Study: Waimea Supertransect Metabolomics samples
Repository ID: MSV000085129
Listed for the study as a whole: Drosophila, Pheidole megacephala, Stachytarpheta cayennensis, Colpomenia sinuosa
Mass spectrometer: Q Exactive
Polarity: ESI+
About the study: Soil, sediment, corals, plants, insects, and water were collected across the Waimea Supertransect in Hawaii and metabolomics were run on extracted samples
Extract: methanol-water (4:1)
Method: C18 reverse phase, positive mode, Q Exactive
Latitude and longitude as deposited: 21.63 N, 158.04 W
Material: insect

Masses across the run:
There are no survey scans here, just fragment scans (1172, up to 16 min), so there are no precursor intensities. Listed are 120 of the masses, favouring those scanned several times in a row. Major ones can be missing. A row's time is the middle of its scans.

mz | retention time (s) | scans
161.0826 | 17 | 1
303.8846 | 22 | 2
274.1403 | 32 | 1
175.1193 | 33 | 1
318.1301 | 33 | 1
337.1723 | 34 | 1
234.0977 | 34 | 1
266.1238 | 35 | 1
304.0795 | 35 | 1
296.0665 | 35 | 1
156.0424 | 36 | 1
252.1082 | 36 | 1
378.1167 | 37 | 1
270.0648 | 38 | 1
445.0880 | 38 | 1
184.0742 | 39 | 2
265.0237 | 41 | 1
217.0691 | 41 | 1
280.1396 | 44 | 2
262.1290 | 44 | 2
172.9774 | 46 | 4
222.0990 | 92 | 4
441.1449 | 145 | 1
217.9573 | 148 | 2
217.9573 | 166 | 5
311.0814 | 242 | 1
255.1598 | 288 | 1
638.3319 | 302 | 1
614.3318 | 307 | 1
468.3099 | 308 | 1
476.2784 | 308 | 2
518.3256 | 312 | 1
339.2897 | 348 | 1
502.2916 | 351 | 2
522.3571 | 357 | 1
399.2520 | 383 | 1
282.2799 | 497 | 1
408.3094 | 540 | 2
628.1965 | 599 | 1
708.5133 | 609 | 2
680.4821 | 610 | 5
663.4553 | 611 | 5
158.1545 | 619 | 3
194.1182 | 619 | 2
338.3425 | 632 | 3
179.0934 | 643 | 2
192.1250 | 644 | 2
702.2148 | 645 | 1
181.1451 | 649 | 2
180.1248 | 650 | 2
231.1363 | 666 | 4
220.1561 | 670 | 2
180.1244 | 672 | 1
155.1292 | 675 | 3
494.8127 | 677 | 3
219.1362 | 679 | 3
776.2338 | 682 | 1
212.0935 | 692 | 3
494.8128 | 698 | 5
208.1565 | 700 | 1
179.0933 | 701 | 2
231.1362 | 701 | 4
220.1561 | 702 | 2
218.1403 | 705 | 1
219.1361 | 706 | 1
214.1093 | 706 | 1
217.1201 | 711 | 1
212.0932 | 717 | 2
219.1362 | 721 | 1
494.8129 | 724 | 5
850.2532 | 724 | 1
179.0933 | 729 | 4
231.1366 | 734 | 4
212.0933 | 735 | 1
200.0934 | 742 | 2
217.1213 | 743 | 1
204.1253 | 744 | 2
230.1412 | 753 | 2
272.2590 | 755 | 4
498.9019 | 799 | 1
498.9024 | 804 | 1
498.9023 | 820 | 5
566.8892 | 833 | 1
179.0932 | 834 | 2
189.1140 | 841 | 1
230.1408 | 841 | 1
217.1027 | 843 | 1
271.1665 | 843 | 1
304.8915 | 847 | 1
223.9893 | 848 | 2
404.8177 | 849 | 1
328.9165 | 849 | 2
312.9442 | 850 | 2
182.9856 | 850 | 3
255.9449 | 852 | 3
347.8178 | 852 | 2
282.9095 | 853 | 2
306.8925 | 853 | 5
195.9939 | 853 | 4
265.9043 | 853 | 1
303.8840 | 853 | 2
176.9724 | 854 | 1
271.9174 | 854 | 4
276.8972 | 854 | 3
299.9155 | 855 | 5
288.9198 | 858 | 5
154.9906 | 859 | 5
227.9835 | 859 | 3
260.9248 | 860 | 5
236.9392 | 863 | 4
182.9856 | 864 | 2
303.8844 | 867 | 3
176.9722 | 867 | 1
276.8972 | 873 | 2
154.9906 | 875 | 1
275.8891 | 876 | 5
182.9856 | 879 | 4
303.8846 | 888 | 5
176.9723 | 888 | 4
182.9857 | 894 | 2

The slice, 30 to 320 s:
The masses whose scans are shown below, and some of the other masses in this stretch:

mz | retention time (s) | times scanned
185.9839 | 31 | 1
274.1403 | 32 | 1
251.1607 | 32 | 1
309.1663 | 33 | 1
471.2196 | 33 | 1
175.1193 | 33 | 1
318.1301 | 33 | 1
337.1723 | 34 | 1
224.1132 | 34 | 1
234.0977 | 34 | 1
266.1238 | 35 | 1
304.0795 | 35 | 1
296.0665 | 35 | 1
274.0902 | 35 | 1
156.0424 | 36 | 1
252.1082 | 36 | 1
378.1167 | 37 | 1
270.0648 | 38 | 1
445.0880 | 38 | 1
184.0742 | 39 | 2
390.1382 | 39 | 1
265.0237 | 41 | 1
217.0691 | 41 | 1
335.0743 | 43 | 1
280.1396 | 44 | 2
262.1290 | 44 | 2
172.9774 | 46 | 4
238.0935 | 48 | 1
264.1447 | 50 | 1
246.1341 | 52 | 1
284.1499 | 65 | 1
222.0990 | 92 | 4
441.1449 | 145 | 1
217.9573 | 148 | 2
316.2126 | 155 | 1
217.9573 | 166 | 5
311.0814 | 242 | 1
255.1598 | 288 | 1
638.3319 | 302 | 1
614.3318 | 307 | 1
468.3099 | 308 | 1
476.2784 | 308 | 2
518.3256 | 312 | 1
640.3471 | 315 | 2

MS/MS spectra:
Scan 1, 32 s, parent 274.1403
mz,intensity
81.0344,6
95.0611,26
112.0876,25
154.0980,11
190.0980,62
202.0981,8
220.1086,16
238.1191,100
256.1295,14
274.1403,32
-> C11H20N3O5+; most likely C11H19N3O5 as [M+H]+. No structure assigned. Estimated probability 1.00.
Chance of each structure for C11H19N3O5 [M+H]+: O=CC(NCCc1c[nH]cn1)C(O)C(O)C(O)CO (in silico) (0.08); O=C(CNCCc1cnc[nH]1)C(O)C(O)C(O)CO (in silico) (0.05); none of these (0.87)

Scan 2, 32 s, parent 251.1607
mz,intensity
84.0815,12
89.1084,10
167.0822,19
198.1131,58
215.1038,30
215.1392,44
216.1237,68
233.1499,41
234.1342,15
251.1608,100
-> C10H23N2O5+; most likely C10H22N2O5 as [M+H]+. No structure assigned. Estimated probability 0.97.
Chance of each structure for C10H22N2O5 [M+H]+: NCCCCNCC(=O)C(O)C(O)C(O)CO (in silico) (0.07); NCCCCNCC1(O)OC(CO)C(O)C1O (in silico) (0.03); NCCCCNCC1(O)OCC(O)C(O)C1O (in silico) (0.03); none of these (0.87)

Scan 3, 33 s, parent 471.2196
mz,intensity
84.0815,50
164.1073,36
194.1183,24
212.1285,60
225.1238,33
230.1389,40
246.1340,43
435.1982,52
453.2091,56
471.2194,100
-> Ion formula C18H35N2O12+; adduct and structure open. Estimated probability 0.94.

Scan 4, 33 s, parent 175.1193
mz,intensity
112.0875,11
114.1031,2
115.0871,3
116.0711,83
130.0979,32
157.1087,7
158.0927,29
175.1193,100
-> Ion formula C6H15N4O2+; adduct and structure open. Estimated probability 1.00. Class: Carboxylic acids and derivatives.

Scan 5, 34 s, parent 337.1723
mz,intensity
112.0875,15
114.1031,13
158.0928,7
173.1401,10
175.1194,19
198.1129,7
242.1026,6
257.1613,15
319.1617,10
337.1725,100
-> C12H25N4O7+; most likely C12H24N4O7 as [M+H]+. No structure assigned. Estimated probability 0.96.
Chance of each structure for C12H24N4O7 [M+H]+: N2-Fructopyranosylarginine, N=C(N)NCCCC(NCC1(O)OCC(O)C(O)C1O)C(=O)O (0.17); NC(N)=NCCCC(NC(C=O)C(O)C(O)C(O)CO)C(=O)O (in silico) (0.08); NC(N)=NCCCC(NC1C(O)OC(CO)C(O)C1O)C(=O)O (0.07); NC(N)=NCCCC(NCC(=O)C(O)C(O)C(O)CO)C(=O)O (0.06); none of these (0.62)

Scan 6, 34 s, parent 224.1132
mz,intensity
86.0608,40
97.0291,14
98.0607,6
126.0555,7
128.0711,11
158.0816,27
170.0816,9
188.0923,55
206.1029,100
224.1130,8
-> Level 3: related to the [M+H]+ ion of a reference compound, CC(O)CNC(C=O)C(O)C(O)C(O)CO, with -CH2 (-14.0157 Da). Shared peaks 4, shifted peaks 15. Ion C8H18NO6+, neutral C8H17NO6. Probably one CH2 fewer (demethylated form or lower homolog); the site is not known.

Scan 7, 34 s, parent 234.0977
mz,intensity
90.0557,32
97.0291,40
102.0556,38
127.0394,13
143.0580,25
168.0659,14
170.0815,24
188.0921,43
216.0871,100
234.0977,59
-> Ion formula C9H16NO6+; adduct and structure open. Estimated probability 1.00.

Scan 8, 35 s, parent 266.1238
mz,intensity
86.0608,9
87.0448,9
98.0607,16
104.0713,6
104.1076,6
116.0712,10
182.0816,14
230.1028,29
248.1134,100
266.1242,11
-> Level 3: related to the [M+H]+ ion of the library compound, O=CC(NCC(O)CO)C(O)C(O)C(O)CO, with +C (+12.0000 Da). 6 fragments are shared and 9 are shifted. Formula C10H19NO7, [M+H]+. The scaffold is a hypothesis.

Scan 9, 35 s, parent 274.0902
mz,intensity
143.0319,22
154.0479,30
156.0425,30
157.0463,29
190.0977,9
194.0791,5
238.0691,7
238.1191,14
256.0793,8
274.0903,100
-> Ion formula C9H17NNaO7+; adduct and structure open. Estimated probability 0.96.

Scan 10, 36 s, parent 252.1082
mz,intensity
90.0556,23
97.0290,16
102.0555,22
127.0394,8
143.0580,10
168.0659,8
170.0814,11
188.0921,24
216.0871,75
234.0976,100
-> C9H18NO7+; most likely C9H17NO7 as [M+H]+. No structure assigned. Estimated probability 0.99.
Chance of each structure for C9H17NO7 [M+H]+: N-(1-Deoxy-1-fructosyl)alanine, CC(NCC1(O)OC(CO)C(O)C1O)C(=O)O (0.21); N-(1-deoxy-fructopyranos-1-yl)-alanine betaine, CC(NCC1(O)OCC(O)C(O)C1O)C(=O)O (0.16); CC(NC(C=O)C(O)C(O)C(O)CO)C(=O)O (0.14); CC(NCC(=O)C(O)C(O)C(O)CO)C(=O)O (0.04); none of these (0.45)

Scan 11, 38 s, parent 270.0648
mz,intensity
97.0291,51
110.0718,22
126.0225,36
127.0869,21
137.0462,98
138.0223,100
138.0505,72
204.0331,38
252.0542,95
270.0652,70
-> Ion formula C8H16NO7S+; adduct and structure open. Estimated probability 1.00.
Chance of each structure for C8H17NO8S [M+H-H2O]+: O=C(CNCCS(=O)(=O)O)C(O)C(O)C(O)CO (0.48); O=CC(NCCS(=O)(=O)O)C(O)C(O)C(O)CO (in silico) (0.04); none of these (0.48)

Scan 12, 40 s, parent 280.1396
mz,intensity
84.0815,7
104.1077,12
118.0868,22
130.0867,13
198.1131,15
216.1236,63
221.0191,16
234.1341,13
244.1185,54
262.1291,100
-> Level 3: related to the [M+H]+ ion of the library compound, CC(C)CC(NC(C=O)C(O)C(O)C(O)CO)C(=O)O, with -CH2 (-14.0157 Da). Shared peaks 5, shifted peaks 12. Likely C11H21NO7, observed as [M+H]+. The link is tentative.

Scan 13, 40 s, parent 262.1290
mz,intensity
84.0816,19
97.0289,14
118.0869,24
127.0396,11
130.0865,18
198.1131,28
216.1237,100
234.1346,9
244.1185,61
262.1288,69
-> Elutes with scan 12, and together they fit one molecule, C11H21NO7, as [M+H]+ there and [M+H-H2O]+ here. The ion is then C11H20NO6+.

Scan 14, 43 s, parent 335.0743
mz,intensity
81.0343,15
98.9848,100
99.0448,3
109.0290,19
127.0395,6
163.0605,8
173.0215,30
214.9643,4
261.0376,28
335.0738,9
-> C9H20O11P+; most likely C9H19O11P as [M+H]+. No structure assigned. Estimated probability 1.00.
Chance of each structure for C9H19O11P [M+H]+: Glycerylphosphoinositol, O=P(O)(OCC(O)CO)OC1C(O)C(O)C(O)C(O)C1O (0.39); O=P(O)(OCC(O)CO)OC1OC(CO)C(O)C(O)C1O (0.04); O=P(O)(OC(CO)CO)OC1C(O)C(O)C(O)C(O)C1O (in silico) (0.03); none of these (0.54)

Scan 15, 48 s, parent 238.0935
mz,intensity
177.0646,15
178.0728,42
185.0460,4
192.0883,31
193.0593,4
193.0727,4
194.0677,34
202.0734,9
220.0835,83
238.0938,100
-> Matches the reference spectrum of Biopterin. Formula C9H11N5O3, ion [M+H]+, structure CC(O)C(O)c1cnc2[nH]c(N)nc(=O)c2n1. No standard was run, so an isomer is possible.

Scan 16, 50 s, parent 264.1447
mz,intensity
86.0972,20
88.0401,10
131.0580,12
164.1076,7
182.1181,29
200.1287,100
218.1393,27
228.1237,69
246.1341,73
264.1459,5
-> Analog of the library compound (CC(C)CC(NC(C=O)C(O)C(O)C(O)CO)C(=O)O); mass difference -30.0106, -CH2O. (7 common, 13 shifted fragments) So [M+H]+ of C11H21NO6. The link is tentative.

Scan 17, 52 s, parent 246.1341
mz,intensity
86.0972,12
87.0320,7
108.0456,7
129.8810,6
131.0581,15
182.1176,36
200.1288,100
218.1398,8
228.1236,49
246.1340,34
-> Appears at about the same time as scan 16, and the two masses fit one molecule, C11H21NO6, as [M+H]+ there and [M+H-H2O]+ here. That would make the ion C11H20NO5+.

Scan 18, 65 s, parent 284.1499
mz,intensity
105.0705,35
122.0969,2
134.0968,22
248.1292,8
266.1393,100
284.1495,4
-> C14H22NO5+; most likely C14H21NO5 as [M+H]+. No structure assigned. Estimated probability 0.98.
Chance of each structure for C14H21NO5 [M+H]+: 3,4,5,6-tetrahydroxy-2-(2-phenylethylamino)hexanal, O=CC(NCCc1ccccc1)C(O)C(O)C(O)CO (0.14); OCC1OC(O)(CNCCc2ccccc2)C(O)C1O (in silico) (0.05); OC1COC(O)(CNCCc2ccccc2)C(O)C1O (in silico) (0.05); OCC1(O)OC(CNCCc2ccccc2)C(O)C1O (0.03); none of these (0.73)

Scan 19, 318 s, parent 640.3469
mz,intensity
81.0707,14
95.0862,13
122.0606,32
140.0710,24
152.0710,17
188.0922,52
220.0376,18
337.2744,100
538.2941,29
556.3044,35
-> C29H55NO12P+; most likely C29H54NO12P as [M+H]+. No structure assigned. Estimated probability 0.93.
Chance of each structure for C29H54NO12P [M+H]+: CCCCCC=CCC=CCCCCCCCC(=O)OCC(O)COP(=O)(O)OCCNCC1(O)OCC(O)C(O)C1O (0.39); CCCCCC=CCC=CCCCCCCCC(=O)OC(CO)COP(=O)(O)OCCNCC1(O)OCC(O)C(O)C1O (0.27); Hexosyl LPE 18:2, CCCCCC=CCC=CCCCCCCCC(=O)OC(CO)COP(=O)(O)OCCNC1OC(CO)C(O)C(O)C1O (0.06); none of these (0.28)

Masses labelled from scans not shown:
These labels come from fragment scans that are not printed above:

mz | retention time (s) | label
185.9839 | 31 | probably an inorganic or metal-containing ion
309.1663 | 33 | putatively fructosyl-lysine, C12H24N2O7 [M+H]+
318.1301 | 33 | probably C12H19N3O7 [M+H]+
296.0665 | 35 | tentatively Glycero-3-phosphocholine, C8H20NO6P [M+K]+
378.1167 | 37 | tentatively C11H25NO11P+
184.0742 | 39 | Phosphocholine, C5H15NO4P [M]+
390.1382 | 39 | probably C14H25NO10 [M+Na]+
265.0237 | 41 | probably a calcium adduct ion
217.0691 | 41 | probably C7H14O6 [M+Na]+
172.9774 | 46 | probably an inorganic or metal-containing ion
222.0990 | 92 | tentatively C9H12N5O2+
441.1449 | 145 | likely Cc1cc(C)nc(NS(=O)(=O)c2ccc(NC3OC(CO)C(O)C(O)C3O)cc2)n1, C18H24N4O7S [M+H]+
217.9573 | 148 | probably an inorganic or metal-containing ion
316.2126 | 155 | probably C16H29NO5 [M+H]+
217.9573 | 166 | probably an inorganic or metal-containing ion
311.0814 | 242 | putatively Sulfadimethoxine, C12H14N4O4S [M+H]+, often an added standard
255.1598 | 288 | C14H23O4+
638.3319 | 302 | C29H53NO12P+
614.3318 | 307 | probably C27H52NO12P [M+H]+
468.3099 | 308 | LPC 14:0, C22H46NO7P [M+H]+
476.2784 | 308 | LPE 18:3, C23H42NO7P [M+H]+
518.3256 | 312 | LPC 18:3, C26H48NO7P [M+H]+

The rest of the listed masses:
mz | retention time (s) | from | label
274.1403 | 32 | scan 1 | probably C11H19N3O5 [M+H]+
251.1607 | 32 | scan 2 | probably C10H22N2O5 [M+H]+
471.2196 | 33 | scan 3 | C18H35N2O12+
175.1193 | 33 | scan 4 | C6H15N4O2+
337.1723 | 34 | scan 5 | probably C12H24N4O7 [M+H]+
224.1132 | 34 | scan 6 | probably C8H17NO6 [M+H]+
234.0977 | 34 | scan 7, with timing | probably [M+H-H2O]+ of the molecule that gives 252.1082 (C9H17NO7)
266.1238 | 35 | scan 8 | probably C10H19NO7 [M+H]+
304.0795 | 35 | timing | probably [M+K]+ of the molecule that gives 266.1238 (C10H19NO7)
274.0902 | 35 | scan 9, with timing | probably [M+Na]+ of the molecule that gives 252.1082 (C9H17NO7)
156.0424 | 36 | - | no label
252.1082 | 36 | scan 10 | probably C9H17NO7 [M+H]+
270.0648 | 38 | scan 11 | C8H16NO7S+
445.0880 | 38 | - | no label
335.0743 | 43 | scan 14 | probably C9H19O11P [M+H]+
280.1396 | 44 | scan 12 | probably C11H21NO7 [M+H]+
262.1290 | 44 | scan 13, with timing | probably [M+H-H2O]+ of the molecule that gives 280.1396 (C11H21NO7)
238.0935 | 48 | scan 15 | putatively Biopterin, C9H11N5O3 [M+H]+
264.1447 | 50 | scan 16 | probably C11H21NO6 [M+H]+
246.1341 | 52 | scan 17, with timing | probably [M+H-H2O]+ of the molecule that gives 264.1447 (C11H21NO6)
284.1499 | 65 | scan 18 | probably C14H21NO5 [M+H]+
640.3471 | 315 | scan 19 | probably C29H54NO12P [M+H]+

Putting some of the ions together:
- At 35 s, 2 masses probably come from one molecule, C10H19NO7: 266.1238 [M+H]+ and 304.0795 [M+K]+.
- At 36 s, 3 masses probably come from one molecule, C9H17NO7: 252.1082 [M+H]+, 274.0902 [M+Na]+ and 234.0977 [M+H-H2O]+.
- At 44 s, 2 masses probably come from one molecule, C11H21NO7: 280.1396 [M+H]+ and 262.1290 [M+H-H2O]+.
- At 50 s, 2 masses probably come from one molecule, C11H21NO6: 264.1447 [M+H]+ and 246.1341 [M+H-H2O]+.